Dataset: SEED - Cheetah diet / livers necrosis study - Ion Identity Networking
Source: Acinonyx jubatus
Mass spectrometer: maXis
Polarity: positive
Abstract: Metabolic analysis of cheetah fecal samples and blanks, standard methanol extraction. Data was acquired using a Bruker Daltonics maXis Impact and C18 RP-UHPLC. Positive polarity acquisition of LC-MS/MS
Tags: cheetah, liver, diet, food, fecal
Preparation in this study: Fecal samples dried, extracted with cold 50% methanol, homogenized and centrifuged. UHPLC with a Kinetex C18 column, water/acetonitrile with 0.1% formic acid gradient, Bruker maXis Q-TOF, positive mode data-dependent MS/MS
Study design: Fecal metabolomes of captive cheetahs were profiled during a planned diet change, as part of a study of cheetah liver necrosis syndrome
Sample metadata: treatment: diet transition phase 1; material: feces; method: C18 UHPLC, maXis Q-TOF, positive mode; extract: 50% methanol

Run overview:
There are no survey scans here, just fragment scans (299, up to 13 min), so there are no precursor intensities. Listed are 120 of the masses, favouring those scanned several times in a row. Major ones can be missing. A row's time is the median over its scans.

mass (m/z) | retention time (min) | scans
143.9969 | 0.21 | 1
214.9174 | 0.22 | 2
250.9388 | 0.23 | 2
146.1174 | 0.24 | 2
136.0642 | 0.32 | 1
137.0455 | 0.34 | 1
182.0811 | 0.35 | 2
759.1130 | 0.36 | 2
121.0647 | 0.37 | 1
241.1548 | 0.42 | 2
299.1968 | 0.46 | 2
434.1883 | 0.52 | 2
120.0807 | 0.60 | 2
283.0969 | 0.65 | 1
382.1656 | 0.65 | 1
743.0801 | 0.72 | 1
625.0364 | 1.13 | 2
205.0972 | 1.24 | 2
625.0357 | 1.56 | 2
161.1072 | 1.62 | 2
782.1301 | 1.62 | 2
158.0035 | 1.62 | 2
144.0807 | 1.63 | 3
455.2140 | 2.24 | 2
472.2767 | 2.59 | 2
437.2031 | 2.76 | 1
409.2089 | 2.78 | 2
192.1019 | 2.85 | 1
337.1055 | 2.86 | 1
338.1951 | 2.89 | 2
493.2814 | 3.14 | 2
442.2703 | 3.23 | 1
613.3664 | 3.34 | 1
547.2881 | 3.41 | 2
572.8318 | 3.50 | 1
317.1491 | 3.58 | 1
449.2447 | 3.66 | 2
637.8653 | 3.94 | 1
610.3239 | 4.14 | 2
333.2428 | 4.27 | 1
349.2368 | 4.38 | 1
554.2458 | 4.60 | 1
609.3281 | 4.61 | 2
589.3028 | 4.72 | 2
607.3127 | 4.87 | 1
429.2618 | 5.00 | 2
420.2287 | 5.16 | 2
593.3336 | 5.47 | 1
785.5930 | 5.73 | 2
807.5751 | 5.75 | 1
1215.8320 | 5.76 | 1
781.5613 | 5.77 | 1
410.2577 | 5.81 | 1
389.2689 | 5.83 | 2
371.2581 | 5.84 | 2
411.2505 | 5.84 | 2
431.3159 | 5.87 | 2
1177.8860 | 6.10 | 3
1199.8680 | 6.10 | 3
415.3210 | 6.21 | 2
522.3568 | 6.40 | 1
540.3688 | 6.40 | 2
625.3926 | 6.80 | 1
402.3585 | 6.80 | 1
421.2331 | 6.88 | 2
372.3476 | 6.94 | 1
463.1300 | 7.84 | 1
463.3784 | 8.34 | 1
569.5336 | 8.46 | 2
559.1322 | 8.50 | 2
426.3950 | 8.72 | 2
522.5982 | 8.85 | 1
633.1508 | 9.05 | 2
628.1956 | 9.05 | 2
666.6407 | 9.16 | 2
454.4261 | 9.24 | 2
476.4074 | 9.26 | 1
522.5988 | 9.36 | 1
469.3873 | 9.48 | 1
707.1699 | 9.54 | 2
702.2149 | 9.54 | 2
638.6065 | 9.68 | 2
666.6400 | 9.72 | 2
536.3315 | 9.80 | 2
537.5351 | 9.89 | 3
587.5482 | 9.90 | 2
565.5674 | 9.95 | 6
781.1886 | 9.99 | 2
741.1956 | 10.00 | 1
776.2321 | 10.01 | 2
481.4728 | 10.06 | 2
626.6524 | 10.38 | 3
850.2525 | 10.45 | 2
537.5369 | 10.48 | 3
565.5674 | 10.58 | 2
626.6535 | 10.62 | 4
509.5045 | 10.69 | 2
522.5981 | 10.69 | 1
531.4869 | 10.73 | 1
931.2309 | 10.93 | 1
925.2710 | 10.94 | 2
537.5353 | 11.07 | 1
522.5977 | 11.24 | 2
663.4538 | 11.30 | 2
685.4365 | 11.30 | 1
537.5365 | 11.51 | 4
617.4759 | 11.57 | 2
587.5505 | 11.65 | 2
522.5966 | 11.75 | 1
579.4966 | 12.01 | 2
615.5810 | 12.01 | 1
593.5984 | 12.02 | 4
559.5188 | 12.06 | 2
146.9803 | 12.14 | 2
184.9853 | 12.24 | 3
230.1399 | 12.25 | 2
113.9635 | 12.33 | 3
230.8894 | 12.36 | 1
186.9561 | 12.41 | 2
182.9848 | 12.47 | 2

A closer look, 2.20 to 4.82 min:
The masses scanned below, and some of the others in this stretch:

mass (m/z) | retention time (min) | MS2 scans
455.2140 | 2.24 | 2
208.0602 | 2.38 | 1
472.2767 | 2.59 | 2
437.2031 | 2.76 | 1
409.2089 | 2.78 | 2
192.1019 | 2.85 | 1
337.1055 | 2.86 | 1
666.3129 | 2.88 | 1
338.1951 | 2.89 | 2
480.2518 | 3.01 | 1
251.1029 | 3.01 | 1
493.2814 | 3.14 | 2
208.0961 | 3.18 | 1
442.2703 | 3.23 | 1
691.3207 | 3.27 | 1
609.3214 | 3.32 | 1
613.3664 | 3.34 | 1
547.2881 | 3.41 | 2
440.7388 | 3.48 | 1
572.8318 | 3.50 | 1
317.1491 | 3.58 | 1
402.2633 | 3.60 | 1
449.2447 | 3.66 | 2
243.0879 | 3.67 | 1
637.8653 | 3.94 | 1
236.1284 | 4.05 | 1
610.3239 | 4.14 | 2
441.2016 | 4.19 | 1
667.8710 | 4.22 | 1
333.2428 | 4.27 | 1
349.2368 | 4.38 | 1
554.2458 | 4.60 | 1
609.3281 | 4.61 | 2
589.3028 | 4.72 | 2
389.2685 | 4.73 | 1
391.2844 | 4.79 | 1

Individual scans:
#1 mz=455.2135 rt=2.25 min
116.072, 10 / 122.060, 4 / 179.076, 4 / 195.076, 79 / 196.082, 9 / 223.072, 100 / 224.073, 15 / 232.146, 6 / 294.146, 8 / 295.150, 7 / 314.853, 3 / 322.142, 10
Candidate ion formulas, none certain: C20H31N4O8+, score 0.16.

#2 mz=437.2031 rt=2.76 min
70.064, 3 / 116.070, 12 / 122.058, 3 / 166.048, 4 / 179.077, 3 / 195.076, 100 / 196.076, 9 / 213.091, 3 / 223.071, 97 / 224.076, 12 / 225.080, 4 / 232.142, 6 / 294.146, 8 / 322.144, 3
Best ion formula, uncertain: C20H29N4O7+.
Annotated peaks:
- m/z 116.070 C5H10NO2+
- m/z 195.076 C9H11N2O3+
- m/z 196.076 C13H10NO+
- m/z 223.071 C10H11N2O4+

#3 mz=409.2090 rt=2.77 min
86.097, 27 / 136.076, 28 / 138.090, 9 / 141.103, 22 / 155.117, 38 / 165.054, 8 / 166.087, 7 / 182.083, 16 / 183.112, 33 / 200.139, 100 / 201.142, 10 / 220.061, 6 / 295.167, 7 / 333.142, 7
[M+H]+ of C19H28N4O6; a weak lead is Asn-Leu-Tyr, CC(C)CC(NC(=O)C(N)CC(N)=O)C(=O)NC(Cc1ccc(O)cc1)C(=O)O or something close to it. Likely class: Polypeptides.
Annotated peaks:
- m/z 86.097 C5H12N+
- m/z 136.076 C8H10NO+
- m/z 141.103 C7H13N2O+
- m/z 155.117 C8H15N2O+
- m/z 165.054 C9H9O3+
- m/z 166.087 C9H12NO2+
- m/z 183.112 C9H15N2O2+
- m/z 200.139 C9H18N3O2+
- m/z 220.061 C11H10NO4+
Structure candidates for C19H28N4O6 [M+H]+, most likely first:
- Asn-Leu-Tyr, CC(C)CC(NC(=O)C(N)CC(N)=O)C(=O)NC(Cc1ccc(O)cc1)C(=O)O, p=0.42
- Asn-Ile-Tyr, CCC(C)C(NC(=O)C(N)CC(N)=O)C(=O)NC(Cc1ccc(O)cc1)C(=O)O, p=0.10
- other, p=0.48

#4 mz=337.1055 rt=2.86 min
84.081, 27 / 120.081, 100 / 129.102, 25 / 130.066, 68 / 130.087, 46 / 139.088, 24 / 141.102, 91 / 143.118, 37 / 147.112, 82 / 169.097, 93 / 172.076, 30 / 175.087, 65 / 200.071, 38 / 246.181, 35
Small ions: 169.097 C8H13N2O2+, 147.112 C6H15N2O2+, 143.118 C7H15N2O+, 141.102 C7H13N2O+, 130.087 C6H12NO2+, 130.066 C9H8N+, 129.102 C6H13N2O+, 120.081 C8H10N+, 84.081 C5H10N+.

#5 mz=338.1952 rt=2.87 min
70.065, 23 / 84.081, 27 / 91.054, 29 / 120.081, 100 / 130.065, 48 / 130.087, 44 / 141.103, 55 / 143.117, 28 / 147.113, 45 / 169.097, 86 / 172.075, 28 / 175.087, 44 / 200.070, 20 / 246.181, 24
Small ions: 147.113 C6H15N2O2+, 141.103 C7H13N2O+, 130.087 C6H12NO2+, 130.065 C9H8N+, 120.081 C8H10N+, 91.054 C7H7+, 84.081 C5H10N+, 70.065 C4H8N+.

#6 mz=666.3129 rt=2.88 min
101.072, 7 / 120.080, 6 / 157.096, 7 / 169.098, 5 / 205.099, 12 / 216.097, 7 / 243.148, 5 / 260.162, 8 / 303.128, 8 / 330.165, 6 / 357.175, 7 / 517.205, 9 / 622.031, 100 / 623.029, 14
Composition C26H48N7O11S+; not identified further. This scan alone may not settle the call. Much of the strong signal is not assigned to this ion.

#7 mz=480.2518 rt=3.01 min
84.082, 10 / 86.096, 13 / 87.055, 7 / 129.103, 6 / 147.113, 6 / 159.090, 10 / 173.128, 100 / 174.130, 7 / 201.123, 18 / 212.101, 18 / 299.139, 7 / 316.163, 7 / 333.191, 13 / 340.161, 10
Small ions: 173.128 C8H17N2O2+, 147.113 C6H15N2O2+, 87.055 C3H7N2O+, 86.096 C5H12N+.

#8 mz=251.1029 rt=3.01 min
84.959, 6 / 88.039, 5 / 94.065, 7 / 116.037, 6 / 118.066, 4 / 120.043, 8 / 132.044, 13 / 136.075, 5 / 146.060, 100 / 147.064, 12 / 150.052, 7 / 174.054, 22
Likely 2-acetamido-4-(2-aminophenyl)-4-oxobutanoic acid, CC(=O)NC(CC(=O)c1ccccc1N)C(=O)O (C12H14N2O4, [M+H]+). Likely class: Organooxygen compounds.
Annotated peaks:
- m/z 88.039 C3H6NO2+
- m/z 94.065 C6H8N+ (*c1ccccc1N)
- m/z 118.066 C8H8N+
- m/z 132.044 C8H6NO+
- m/z 136.075 C8H10NO+ (*CC(=O)c1ccccc1N)
- m/z 146.060 C9H8NO+
- m/z 174.054 C10H8NO2+ loss of C2H7NO2
Structure candidates for C12H14N2O4 [M+H]+, most likely first:
- 2-acetamido-4-(2-aminophenyl)-4-oxobutanoic acid, CC(=O)NC(CC(=O)c1ccccc1N)C(=O)O, p=0.84
- other, p=0.16

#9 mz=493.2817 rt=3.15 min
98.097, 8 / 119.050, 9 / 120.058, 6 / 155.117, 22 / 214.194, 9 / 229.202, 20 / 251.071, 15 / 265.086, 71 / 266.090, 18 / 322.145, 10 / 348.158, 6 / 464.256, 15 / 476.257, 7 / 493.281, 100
[M+H]+ of C28H36N4O4; a weak lead is O=C1C2c3cc(ccc3OC2c2ccc(O)cc2)C2CC(O)=NCCCN1CCCCNCCCN2 or something close to it.
Annotated peaks:
- m/z 98.097 C6H12N+
- m/z 119.050 C8H7O+
- m/z 155.117 C8H15N2O+
- m/z 229.202 C11H25N4O+
- m/z 251.071 C16H11O3+
- m/z 265.086 C17H13O3+
- m/z 322.145 C20H20NO3+
- m/z 464.256 C27H34N3O4+ loss of CH3N
- m/z 493.281 precursor
Structure candidates for C28H36N4O4 [M+H]+, most likely first:
- O=C1C2c3cc(ccc3OC2c2ccc(O)cc2)C2CC(O)=NCCCN1CCCCNCCCN2, p=0.35
- O=C1CC2NCCCNCCCCN(CCCN1)C(=O)C=Cc1ccc(O)c(c1)Oc1ccc2cc1, p=0.12
- O=C1CC2NCCCNCCCCN(CCCN1)C(=O)C1c3c(cccc32)OC1c1ccc(O)cc1, p=0.11
- O=C1CC2NCCCCNCCCN(CCCN1)C(=O)C1c3cc2ccc3OC1c1ccc(O)cc1, p=0.06
- other, p=0.36

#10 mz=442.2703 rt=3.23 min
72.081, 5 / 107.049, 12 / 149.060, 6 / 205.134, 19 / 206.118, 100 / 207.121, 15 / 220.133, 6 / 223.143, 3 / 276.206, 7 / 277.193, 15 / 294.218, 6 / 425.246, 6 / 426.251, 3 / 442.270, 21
Ion C25H36N3O4+, likely [M+H]+ of C25H35N3O4; structure open. Likely class: Phenols.
Annotated peaks:
- m/z 72.081 C4H10N+
- m/z 107.049 C7H7O+
- m/z 149.060 C9H9O2+
- m/z 205.134 C12H17N2O+
- m/z 206.118 C12H16NO2+
- m/z 220.133 C13H18NO2+
- m/z 294.218 C16H28N3O2+
- m/z 442.270 precursor
Structure candidates for C25H35N3O4 [M+H]+, most likely first:
- NCCCCN(CCCNC(=O)CCc1ccc(O)cc1)C(=O)CCc1ccc(O)cc1 (in silico), p=0.11
- O=C(CCc1ccc(O)cc1)NCCCCNCCCNC(=O)CCc1ccc(O)cc1 (in silico), p=0.05
- other, p=0.84

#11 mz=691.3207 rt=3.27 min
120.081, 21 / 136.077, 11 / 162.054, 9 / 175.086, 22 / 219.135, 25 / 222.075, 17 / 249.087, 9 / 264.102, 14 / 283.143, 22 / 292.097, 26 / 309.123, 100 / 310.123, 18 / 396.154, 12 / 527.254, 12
Best ion formula, uncertain: C33H47N4O12+.
Annotated peaks:
- m/z 120.081 C8H10N+
- m/z 136.077 C8H10NO+
- m/z 162.054 C9H8NO2+
- m/z 175.086 C10H11N2O+
- m/z 219.135 C9H19N2O4+
- m/z 222.075 C9H10N4O3+•
- m/z 249.087 C12H13N2O4+
- m/z 264.102 C17H14NO2+
- m/z 292.097 C18H14NO3+
- m/z 309.123 C18H17N2O3+
- m/z 310.123 C22H16NO+
- m/z 396.154 C21H22N3O5+
- m/z 527.254 C32H35N2O5+

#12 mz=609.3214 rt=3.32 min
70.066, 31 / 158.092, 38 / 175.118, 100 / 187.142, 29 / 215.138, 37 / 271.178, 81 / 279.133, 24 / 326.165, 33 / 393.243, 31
Ion C26H46N6NaO9+, likely [M+Na]+ of C26H46N6O9; structure open. Another ion of the same compound would help confirm this.
Annotated peaks:
- m/z 70.066 C4H8N+
- m/z 158.092 C6H12N3O2+
- m/z 271.178 C15H24N2NaO+
- m/z 326.165 C22H20N3+
- m/z 393.243 C13H34N6NaO6+

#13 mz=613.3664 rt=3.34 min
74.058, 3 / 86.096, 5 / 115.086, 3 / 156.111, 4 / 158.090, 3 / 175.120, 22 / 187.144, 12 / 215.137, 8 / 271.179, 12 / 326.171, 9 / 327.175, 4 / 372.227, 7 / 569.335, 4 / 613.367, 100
Ion C27H49N8O8+, likely [M+H]+ of C27H48N8O8; structure open.
Annotated peaks:
- m/z 86.096 C5H12N+
- m/z 115.086 C5H11N2O+
- m/z 187.144 C9H19N2O2+
- m/z 271.179 C15H21N5+•
- m/z 372.227 C21H30N3O3+
- m/z 613.367 precursor

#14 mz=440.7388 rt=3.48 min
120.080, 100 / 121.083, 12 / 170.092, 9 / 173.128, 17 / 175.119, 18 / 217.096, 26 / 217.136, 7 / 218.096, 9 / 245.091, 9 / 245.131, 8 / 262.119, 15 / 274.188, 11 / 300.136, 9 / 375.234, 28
Small ions: 170.092 C7H12N3O2+, 120.080 C8H10N+.

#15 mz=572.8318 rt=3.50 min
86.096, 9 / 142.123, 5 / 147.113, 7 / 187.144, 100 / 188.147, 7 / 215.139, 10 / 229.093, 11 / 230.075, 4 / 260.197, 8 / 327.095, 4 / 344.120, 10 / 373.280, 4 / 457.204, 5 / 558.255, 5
Small ions: 147.113 C6H15N2O2+, 86.096 C5H12N+.

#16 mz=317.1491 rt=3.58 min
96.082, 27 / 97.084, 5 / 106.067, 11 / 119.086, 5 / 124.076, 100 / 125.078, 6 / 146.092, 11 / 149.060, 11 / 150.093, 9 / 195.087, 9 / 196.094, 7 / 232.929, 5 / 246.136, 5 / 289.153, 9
Small ions: 146.092 C5H12N3O2+, 124.076 C7H10NO+. Candidate ion formulas, none certain: C17H21N2O4+, score 0.29.

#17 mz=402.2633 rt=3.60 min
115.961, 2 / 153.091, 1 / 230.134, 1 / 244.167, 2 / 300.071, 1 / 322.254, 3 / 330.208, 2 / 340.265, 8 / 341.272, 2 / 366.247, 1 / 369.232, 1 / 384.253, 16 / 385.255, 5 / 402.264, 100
Ion C24H36NO4+, likely [M+H]+ of C24H35NO4; structure open.
Annotated peaks:
- m/z 153.091 C9H13O2+
- m/z 322.254 C23H32N+ loss of CH4O4
- m/z 340.265 C23H34NO+ loss of CH2O3
- m/z 341.272 C23H35NO+•
- m/z 384.253 C24H34NO3+ loss of H2O
- m/z 402.264 precursor

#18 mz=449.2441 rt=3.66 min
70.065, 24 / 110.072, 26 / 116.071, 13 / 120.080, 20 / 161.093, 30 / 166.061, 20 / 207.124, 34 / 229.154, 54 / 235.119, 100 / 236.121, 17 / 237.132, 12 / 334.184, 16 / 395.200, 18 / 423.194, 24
Reads as magnesium adduct ion (MgC17H37N4O8+).

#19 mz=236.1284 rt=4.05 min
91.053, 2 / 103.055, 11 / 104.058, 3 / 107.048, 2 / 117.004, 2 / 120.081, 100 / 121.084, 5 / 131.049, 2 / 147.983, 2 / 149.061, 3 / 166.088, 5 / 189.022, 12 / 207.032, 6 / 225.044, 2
Best ion formula, uncertain: C13H18NO3+. This spectrum alone may not be enough to confirm it.
Annotated peaks:
- m/z 103.055 C8H7+
- m/z 120.081 C8H10N+
Structure candidates for C13H17NO3 [M+H]+, most likely first:
- Phe-C4:0, CCCC(=O)NC(Cc1ccccc1)C(=O)O, p=0.31
- 2-(2-methylpropanoylamino)-3-phenylpropanoic acid, CC(C)C(=O)NC(Cc1ccccc1)C(=O)O, p=0.03
- other, p=0.66

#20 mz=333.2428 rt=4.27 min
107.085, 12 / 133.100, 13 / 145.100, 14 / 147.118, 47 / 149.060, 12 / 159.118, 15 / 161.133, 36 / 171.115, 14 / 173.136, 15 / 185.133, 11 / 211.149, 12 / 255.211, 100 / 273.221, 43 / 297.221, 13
Mass differences fit 2 H2O to 297.221, C2H4O2 to 273.221. Small ions: 161.133 C12H17+.

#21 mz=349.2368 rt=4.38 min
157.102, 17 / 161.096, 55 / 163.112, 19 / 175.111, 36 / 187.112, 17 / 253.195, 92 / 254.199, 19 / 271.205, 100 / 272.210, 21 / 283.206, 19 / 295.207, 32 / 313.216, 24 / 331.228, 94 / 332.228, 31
Tentatively Alfadolone, CC12CC(=O)C3C(CCC4CC(O)CCC43C)C1CCC2C(=O)CO (C21H32O4, [M+H]+). Likely class: Steroids and steroid derivatives.
Annotated peaks:
- m/z 157.102 C12H13+
- m/z 161.096 C11H13O+
- m/z 163.112 C11H15O+
- m/z 187.112 C13H15O+
- m/z 253.195 C19H25+
- m/z 271.205 C19H27O+ loss of C2H6O3
- m/z 283.206 C20H27O+
- m/z 295.207 C21H27O+ loss of 3 H2O
- m/z 313.216 C21H29O2+ loss of 2 H2O
- m/z 331.228 C21H31O3+ loss of H2O
Structure candidates for C21H32O4 [M+H]+, most likely first:
- Alfadolone, CC12CC(=O)C3C(CCC4CC(O)CCC43C)C1CCC2C(=O)CO, p=0.52
- CC(=O)C1(O)CCC2C3CCC4CC(O)CCC4(C)C3C(=O)CC21C, p=0.19
- CC12CCC3C(CCC4=CC(=O)CC(O)C43C)C1CCC2C(O)CO, p=0.05
- CC(=O)C1CCC2C3CCC4CC(O)C(O)CC4(C)C3C(=O)CC12C, p=0.03
- other, p=0.21

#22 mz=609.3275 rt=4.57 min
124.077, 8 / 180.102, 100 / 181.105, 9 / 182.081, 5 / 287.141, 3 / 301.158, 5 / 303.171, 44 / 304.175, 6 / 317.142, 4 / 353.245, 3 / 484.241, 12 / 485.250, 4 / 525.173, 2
Ion C33H45N4O7+, likely [M+H]+ of C33H44N4O7; structure open. Likely class: Tetrapyrroles and derivatives.
Annotated peaks:
- m/z 180.102 C10H14NO2+
- m/z 182.081 C9H12NO3+
- m/z 303.171 C17H23N2O3+

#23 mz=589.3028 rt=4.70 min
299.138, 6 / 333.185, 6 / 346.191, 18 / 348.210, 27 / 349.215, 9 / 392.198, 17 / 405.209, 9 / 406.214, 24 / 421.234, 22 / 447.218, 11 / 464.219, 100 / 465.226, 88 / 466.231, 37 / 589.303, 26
Ion C33H41N4O6+, likely [M+H]+ of C33H40N4O6; structure open. Likely class: Tetrapyrroles and derivatives.
Annotated peaks:
- m/z 333.185 C23H25O2+
- m/z 346.191 C22H24N3O+
- m/z 421.234 C22H33N2O6+
- m/z 447.218 C31H29NO2+•
- m/z 464.219 C26H30N3O5+
- m/z 589.303 precursor
Structure candidates for C33H40N4O6 [M+H]+, most likely first:
- CC=C1C(=CC2=NC(=Cc3[nH]c(CC4NC(=O)C(CC)=C4C)c(C)c3CCC(=O)O)C(CCC(=O)O)=C2C)NC(=O)C1C (in silico), p=0.13
- other, p=0.87

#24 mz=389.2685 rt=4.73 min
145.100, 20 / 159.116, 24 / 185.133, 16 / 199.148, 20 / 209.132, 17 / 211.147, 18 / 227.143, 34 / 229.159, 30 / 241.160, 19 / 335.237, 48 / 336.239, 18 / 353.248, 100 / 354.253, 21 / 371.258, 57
Tentatively 7-Ketodeoxycholic acid, CC(CCC(=O)O)C1CCC2C3C(=O)CC4CC(O)CCC4(C)C3CC(O)C12C (C24H38O5, [M+H-H2O]+). Likely class: Steroids and steroid derivatives.
Annotated peaks:
- m/z 159.116 C12H15+
- m/z 185.133 C14H17+
- m/z 199.148 C15H19+
- m/z 209.132 C16H17+
- m/z 211.147 C16H19+
- m/z 227.143 C16H19O+
- m/z 229.159 C16H21O+
- m/z 335.237 C24H31O+ loss of 3 H2O
- m/z 353.248 C24H33O2+ loss of 2 H2O
- m/z 371.258 C24H35O3+ loss of H2O
Structure candidates, most likely first:
- 7-Ketodeoxycholic acid, CC(CCC(=O)O)C1CCC2C3C(=O)CC4CC(O)CCC4(C)C3CC(O)C12C as [M+H-H2O]+, p=0.68
- CC(CCC(=O)O)C1CCC2C3=CCC4CC(O)CCC4(C)C3=CC(O)C21C as [M+H]+, p=0.04
- other, p=0.28

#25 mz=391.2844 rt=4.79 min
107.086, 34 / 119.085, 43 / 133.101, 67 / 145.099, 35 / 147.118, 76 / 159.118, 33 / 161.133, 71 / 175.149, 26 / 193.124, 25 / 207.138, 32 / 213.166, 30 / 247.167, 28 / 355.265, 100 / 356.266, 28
Ion C24H39O4+, likely [M+H]+ of C24H38O4; structure open. Likely class: Steroids and steroid derivatives.
Annotated peaks:
- m/z 107.086 C8H11+
- m/z 119.085 C9H11+
- m/z 133.101 C10H13+
- m/z 147.118 C11H15+
- m/z 161.133 C12H17+
- m/z 175.149 C13H19+
- m/z 207.138 C13H19O2+
Structure candidates, most likely first:
- CC(CCC(=O)O)C1CCC2C3CC(=O)C4CC(O)CCC4(C)C3CCC12C as [M+H]+, p=0.16
- 3beta,7beta-Dihydroxychol-5-en-24-oic Acid, CC(CCC(=O)O)C1CCC2C3C(O)C=C4CC(O)CCC4(C)C3CCC12C as [M+H]+, p=0.06
- Muricholic acid, CC(CCC(=O)O)C1CCC2C3C(O)C(O)C4CC(O)CCC4(C)C3CCC12C as [M+H-H2O]+, p=0.04
- 12alpha-hydroxy-3-oxo-5beta-cholan-24-oate, CC(CCC(=O)O)C1CCC2C3CCC4CC(=O)CCC4(C)C3CC(O)C12C as [M+H]+, p=0.04
- other, p=0.70

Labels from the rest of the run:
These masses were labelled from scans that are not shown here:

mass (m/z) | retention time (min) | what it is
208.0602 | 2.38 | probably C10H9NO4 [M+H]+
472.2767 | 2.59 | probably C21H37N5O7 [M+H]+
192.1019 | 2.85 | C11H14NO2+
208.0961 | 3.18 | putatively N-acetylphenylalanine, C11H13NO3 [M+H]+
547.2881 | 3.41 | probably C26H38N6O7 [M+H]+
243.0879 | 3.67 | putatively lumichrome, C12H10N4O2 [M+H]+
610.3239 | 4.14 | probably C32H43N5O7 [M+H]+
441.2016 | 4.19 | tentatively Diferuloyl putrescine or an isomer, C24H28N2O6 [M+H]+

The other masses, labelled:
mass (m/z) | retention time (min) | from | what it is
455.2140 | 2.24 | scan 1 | unknown
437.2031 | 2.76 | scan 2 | tentatively C20H29N4O7+
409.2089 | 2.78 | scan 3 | tentatively Asn-Leu-Tyr or an isomer, C19H28N4O6 [M+H]+
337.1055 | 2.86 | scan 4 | unknown
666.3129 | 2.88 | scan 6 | probably C26H48N7O11S+ (the spectrum may be mixed)
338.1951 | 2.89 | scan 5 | unknown
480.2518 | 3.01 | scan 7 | unknown
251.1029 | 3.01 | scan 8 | likely 2-acetamido-4-(2-aminophenyl)-4-oxobutanoic acid, C12H14N2O4 [M+H]+
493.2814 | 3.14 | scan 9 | tentatively O=C1C2c3cc(ccc3OC2c2ccc(O)cc2)C2CC(O)=NCCCN1CCCCNCCCN2 or an isomer, C28H36N4O4 [M+H]+
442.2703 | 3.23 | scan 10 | probably C25H35N3O4 [M+H]+
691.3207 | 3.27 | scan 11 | tentatively C33H47N4O12+
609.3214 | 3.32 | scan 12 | probably C26H46N6O9 [M+Na]+
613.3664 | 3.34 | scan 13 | probably C27H48N8O8 [M+H]+
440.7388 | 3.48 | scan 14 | unknown
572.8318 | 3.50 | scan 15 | unknown
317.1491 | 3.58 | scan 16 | unknown
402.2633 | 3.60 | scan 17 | probably C24H35NO4 [M+H]+
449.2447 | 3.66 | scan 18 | probably a magnesium adduct ion
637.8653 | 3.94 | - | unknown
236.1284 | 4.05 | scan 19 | tentatively C13H18NO3+
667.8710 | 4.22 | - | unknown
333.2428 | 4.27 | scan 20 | unknown
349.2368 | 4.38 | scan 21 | tentatively Alfadolone, C21H32O4 [M+H]+
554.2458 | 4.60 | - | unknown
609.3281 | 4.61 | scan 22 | probably C33H44N4O7 [M+H]+
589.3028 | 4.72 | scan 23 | probably C33H40N4O6 [M+H]+
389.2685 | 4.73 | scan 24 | tentatively 7-Ketodeoxycholic acid, C24H38O5 [M+H-H2O]+
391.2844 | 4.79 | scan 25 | probably C24H38O4 [M+H]+